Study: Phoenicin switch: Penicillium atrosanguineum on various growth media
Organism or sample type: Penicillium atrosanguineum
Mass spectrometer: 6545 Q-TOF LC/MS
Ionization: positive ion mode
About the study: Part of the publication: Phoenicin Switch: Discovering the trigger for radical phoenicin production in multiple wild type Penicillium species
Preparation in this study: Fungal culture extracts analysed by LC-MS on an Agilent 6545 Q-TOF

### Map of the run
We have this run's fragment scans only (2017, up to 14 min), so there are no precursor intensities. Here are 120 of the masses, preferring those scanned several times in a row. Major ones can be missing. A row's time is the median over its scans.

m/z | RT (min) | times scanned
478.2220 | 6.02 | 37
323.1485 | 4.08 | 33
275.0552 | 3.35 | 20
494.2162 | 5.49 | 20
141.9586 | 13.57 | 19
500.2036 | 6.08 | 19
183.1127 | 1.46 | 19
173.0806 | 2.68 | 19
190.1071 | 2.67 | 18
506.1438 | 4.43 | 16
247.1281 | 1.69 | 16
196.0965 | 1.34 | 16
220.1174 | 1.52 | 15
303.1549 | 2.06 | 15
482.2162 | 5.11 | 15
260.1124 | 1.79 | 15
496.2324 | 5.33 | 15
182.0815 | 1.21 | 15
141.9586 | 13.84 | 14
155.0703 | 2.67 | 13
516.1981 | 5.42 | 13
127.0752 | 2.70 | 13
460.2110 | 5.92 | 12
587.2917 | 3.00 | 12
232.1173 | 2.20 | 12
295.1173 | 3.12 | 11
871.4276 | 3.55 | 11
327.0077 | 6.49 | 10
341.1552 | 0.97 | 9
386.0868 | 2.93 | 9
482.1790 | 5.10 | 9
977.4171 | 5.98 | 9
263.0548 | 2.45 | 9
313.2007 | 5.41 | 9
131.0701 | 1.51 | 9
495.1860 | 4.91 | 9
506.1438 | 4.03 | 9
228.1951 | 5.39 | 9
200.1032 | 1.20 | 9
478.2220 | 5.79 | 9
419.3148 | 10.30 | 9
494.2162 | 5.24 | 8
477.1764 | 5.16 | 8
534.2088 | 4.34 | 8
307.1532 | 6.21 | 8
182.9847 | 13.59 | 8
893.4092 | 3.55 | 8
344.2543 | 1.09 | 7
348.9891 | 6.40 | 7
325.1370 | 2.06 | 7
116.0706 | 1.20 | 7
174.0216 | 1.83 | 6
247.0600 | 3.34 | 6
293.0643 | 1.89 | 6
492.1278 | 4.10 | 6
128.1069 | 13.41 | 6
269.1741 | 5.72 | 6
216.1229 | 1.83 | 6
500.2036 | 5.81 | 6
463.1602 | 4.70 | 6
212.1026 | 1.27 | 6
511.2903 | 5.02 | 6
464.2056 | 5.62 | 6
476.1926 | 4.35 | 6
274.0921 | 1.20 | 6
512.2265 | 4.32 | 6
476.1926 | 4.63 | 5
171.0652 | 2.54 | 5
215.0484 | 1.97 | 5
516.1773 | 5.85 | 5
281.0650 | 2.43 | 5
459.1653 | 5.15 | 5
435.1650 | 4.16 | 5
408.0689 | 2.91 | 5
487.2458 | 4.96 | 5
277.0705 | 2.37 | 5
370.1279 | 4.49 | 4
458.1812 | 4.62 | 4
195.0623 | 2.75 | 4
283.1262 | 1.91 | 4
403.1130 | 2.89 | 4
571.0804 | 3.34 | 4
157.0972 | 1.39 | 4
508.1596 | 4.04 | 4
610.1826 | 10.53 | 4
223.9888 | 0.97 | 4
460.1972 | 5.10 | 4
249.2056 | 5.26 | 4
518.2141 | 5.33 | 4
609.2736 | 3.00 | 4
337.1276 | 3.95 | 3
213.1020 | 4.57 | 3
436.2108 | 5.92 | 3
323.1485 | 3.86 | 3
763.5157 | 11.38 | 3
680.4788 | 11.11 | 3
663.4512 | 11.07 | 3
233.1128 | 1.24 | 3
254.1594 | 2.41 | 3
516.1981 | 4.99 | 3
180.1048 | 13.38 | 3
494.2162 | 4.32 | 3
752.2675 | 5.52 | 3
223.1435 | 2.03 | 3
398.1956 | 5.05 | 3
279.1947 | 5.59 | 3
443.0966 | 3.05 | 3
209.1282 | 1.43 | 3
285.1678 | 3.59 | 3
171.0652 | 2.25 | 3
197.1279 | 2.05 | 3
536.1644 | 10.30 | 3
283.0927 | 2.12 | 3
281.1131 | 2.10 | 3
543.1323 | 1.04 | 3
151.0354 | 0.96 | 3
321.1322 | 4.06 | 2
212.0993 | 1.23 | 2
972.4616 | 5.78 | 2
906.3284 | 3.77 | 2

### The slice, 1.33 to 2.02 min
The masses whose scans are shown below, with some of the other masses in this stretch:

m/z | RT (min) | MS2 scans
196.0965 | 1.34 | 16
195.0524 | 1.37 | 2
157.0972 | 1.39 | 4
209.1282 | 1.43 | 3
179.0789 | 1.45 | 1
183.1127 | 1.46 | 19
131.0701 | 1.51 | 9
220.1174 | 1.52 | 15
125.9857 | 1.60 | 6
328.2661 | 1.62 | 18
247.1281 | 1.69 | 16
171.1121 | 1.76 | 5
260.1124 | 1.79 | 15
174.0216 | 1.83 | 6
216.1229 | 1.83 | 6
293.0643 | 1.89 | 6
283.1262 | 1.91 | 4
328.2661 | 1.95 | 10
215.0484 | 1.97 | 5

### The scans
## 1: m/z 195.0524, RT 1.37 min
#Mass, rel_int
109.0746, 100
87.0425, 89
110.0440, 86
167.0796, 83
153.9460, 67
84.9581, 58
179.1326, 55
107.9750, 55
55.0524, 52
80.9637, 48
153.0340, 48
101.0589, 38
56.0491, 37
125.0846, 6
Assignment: Ion formula C7H12KN2O2+; adduct and structure open. Another ion of the same compound would help confirm this.

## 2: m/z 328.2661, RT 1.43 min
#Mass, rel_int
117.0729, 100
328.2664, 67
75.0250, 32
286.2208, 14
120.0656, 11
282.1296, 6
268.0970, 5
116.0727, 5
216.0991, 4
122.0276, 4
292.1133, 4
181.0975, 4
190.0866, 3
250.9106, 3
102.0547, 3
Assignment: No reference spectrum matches. Formula: undetermined. Mass differences fit C3H6 to 286.2208. By mass alone: 120.0656 C4H10NO3+.

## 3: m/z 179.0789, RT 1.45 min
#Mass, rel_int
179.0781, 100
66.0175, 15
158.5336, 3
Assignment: Ion formula C7H12N2NaO2+; adduct and structure open. Another ion of the same compound would help confirm this.

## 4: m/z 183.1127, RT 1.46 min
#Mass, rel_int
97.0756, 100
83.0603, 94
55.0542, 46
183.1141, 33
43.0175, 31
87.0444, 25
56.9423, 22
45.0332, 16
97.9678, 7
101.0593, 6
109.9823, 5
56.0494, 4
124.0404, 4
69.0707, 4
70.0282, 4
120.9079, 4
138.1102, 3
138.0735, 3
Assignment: Tentative composition C9H15N2O2+. Estimated probability 0.83.
Fragment ions: 43.0175 = C2H3O+; 45.0332 = C2H5O+; 55.0542 = C4H7+; 56.0494 = C3H6N+; 69.0707 = C5H9+; 70.0282 = C3H4NO+; 83.0603 = C4H7N2+; 87.0444 = C4H7O2+ (C5H8N2 lost); 97.0756 = C5H9N2+ (C4H6O2 lost); 101.0593 = C5H9O2+ (C4H6N2 lost); 183.1141 = C9H15N2O2+ precursor

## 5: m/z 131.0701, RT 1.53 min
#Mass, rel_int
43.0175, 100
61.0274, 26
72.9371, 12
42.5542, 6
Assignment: C6H11O3+; most likely C6H10O3 as [M+H]+. No structure assigned. Estimated probability 0.88.
Candidates for C6H10O3 [M+H]+, with the chance of each: 3-Oxobutyl acetate, CC(=O)CCOC(C)=O: 0.13; propyl 2-oxopropanoate, CCCOC(=O)C(C)=O: 0.06; other: 0.81
Fragment ions: 43.0175 = C2H3O+ (C4H8O2 lost); 61.0274 = C2H5O2+ (C4H6O lost)

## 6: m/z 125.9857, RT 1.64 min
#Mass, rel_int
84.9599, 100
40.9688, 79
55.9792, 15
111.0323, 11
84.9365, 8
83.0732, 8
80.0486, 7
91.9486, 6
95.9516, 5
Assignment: Likely inorganic or metal-containing ion. A better scan would help confirm this. Estimated probability 0.77.

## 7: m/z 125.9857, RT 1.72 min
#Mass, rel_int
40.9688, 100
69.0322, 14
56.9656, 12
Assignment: Likely inorganic or metal-containing ion. A better scan would help confirm this. Estimated probability 0.70.

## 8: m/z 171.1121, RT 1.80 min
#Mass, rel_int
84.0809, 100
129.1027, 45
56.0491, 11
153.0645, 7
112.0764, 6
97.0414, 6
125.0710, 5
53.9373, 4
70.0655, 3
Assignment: C8H15N2O2+; most likely C8H14N2O2 as [M+H]+. No structure assigned. Estimated probability 0.89. Likely class: Carboxylic acids and derivatives.
Candidates, with the chance of each: N-(2-oxoazepan-3-yl)acetamide, CC(=O)NC1CCCCNC1=O as [M+H]+: 0.35; N-[(3R)-1-methyl-2-oxopiperidin-3-yl]acetamide, CC(=O)NC1CCCN(C)C1=O as [M+H]+: 0.13; N-alpha-acetyllysine, CC(=O)NC(CCCCN)C(=O)O as [M+H-H2O]+: 0.07; other: 0.45
Fragment ions: 56.0491 = C3H6N+; 84.0809 = C5H10N+ (C3H5NO2 lost); 112.0764 = C6H10NO+ (C2H5NO lost); 125.0710 = C6H9N2O+ (C2H6O lost); 129.1027 = C6H13N2O+ (C2H2O lost)

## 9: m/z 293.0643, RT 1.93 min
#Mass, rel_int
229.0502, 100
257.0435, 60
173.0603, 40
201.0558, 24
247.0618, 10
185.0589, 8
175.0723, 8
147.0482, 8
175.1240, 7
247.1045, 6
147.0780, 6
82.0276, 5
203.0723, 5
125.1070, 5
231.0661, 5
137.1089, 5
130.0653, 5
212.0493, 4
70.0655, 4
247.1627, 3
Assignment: C14H13O7+; most likely C14H12O7 as [M+H]+. No structure assigned. A better scan would help confirm this. Estimated probability 0.92.
Fragment ions: 173.0603 = C11H9O2+; 185.0589 = C12H9O2+; 229.0502 = C13H9O4+ (CH2O2 + H2O lost); 231.0661 = C13H11O4+ (CH2O3 lost); 257.0435 = C14H9O5+ (2 H2O lost)

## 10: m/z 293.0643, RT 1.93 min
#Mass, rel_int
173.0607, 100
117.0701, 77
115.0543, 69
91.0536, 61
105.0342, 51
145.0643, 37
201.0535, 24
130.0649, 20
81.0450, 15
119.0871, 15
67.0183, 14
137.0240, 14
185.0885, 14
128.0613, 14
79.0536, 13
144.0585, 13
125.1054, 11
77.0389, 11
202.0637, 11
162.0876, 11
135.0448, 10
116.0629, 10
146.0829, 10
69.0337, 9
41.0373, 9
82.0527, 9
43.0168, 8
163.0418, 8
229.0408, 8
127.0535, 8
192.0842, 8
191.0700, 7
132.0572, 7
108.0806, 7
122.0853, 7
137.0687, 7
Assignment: C14H13O7+; most likely C14H12O7 as [M+H]+. No structure assigned. Estimated probability 0.93.
Fragment ions: 43.0168 = C2H3O+; 67.0183 = C4H3O+; 69.0337 = C4H5O+; 77.0389 = C6H5+; 79.0536 = C6H7+; 91.0536 = C7H7+; 105.0342 = C7H5O+; 115.0543 = C9H7+; 117.0701 = C9H9+; 127.0535 = C10H7+; 128.0613 = C10H8+•; 135.0448 = C8H7O2+; 137.0240 = C7H5O3+; 145.0643 = C10H9O+; 191.0700 = C11H11O3+; 201.0535 = C12H9O3+ (C2H4O4 lost)

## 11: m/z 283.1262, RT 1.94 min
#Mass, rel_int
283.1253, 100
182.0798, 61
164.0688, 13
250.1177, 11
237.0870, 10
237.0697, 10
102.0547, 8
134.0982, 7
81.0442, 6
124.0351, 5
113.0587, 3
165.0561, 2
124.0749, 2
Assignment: Tentative composition C11H20N2NaO5+. A better scan would help confirm this. Estimated probability 0.65.
Fragment ions: 81.0442 = C4H5N2+; 102.0547 = C4H8NO2+; 113.0587 = C6H9O2+; 164.0688 = C7H11NNaO2+; 182.0798 = C9H12NO3+; 283.1253 = C11H20N2NaO5+ precursor

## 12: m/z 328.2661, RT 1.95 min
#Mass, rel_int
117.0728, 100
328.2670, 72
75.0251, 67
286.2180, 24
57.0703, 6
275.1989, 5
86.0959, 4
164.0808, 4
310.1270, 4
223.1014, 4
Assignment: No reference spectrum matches. Tentative formulas, best first: C19H38NOS+ 0.34. Mass differences fit C3H6 to 286.2180. By mass alone: 57.0703 C4H9+.

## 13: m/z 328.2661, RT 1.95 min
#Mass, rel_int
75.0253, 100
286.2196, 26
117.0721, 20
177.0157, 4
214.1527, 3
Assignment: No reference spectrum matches. Tentative formulas, best first: C19H38NOS+ 0.31. Mass differences fit C3H6 to 286.2196.

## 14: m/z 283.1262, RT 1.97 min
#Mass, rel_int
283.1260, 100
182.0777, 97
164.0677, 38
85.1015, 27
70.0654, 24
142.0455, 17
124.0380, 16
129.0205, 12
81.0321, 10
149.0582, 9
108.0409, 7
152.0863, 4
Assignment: Tentative composition C11H20N2NaO5+. A better scan would help confirm this. Estimated probability 0.62.
Fragment ions: 70.0654 = C4H8N+; 81.0321 = C3H6NaO+; 85.1015 = C6H13+; 108.0409 = C4H7NNaO+; 124.0380 = C6H6NO2+; 164.0677 = C7H11NNaO2+; 182.0777 = C7H13NNaO3+; 283.1260 = C11H20N2NaO5+ precursor

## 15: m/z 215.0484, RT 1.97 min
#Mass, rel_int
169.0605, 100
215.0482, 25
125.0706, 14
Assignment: Tentative composition C8H11N2O3S+. Estimated probability 0.54.
Fragment ions: 125.0706 = C6H9N2O+ (C2H2O2S lost); 169.0605 = C7H9N2O3+ (CH2S lost); 215.0482 = C8H11N2O3S+ precursor

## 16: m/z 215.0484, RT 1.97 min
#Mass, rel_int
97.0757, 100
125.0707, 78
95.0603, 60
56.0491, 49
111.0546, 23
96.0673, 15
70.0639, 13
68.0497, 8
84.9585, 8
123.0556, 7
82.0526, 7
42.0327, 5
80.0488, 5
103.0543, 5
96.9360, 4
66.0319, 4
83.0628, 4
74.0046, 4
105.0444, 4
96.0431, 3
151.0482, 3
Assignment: Tentative composition C8H11N2O3S+. Estimated probability 0.54.
Fragment ions: 42.0327 = C2H4N+; 56.0491 = C3H6N+; 68.0497 = C4H6N+; 70.0639 = C4H8N+; 80.0488 = C5H6N+; 95.0603 = C5H7N2+; 97.0757 = C5H9N2+; 103.0543 = C8H7+; 111.0546 = C5H7N2O+; 123.0556 = C6H7N2O+ (C2H4O2S lost); 125.0707 = C6H9N2O+ (C2H2O2S lost)

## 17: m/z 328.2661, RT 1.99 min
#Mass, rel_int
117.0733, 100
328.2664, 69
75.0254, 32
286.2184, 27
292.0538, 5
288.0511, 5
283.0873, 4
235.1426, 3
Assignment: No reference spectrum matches. Tentative formulas, best first: C19H38NOS+ 0.30. Mass differences fit C3H6 to 286.2184.

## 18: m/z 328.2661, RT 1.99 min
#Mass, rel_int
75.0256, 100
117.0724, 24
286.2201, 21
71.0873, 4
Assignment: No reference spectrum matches. Tentative formulas, best first: C19H38NOS+ 0.29. Mass differences fit C3H6 to 286.2201.

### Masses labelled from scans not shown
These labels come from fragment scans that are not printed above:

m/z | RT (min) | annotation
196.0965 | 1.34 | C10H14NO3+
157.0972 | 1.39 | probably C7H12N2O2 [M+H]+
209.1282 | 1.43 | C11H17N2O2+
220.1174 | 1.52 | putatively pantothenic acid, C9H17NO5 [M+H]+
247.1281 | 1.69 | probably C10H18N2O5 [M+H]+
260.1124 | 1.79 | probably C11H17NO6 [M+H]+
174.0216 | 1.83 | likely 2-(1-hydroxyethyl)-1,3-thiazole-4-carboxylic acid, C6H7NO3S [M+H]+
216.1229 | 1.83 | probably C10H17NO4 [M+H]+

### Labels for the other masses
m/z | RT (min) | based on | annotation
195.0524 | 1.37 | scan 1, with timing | probably [M+K]+ of the molecule that gives 157.0972 (C7H12N2O2)
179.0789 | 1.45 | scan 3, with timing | probably [M+Na]+ of the molecule that gives 157.0972 (C7H12N2O2)
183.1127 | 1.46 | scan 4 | tentatively C9H15N2O2+
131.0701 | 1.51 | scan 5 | probably C6H10O3 [M+H]+
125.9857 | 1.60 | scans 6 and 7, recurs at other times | probably an inorganic or metal-containing ion (perhaps background, or a peak's tail)
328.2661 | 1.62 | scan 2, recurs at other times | unknown (perhaps background, or a peak's tail)
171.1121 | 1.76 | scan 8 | probably C8H14N2O2 [M+H]+
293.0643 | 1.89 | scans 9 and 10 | probably C14H12O7 [M+H]+
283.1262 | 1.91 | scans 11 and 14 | tentatively C11H20N2NaO5+
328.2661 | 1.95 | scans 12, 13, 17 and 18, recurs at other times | unknown (perhaps background, or a peak's tail)
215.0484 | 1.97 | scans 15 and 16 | tentatively C8H11N2O3S+

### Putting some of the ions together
- At 1.39 min, 3 masses probably come from one molecule, C7H12N2O2: 157.0972 [M+H]+, 179.0789 [M+Na]+ and 195.0524 [M+K]+.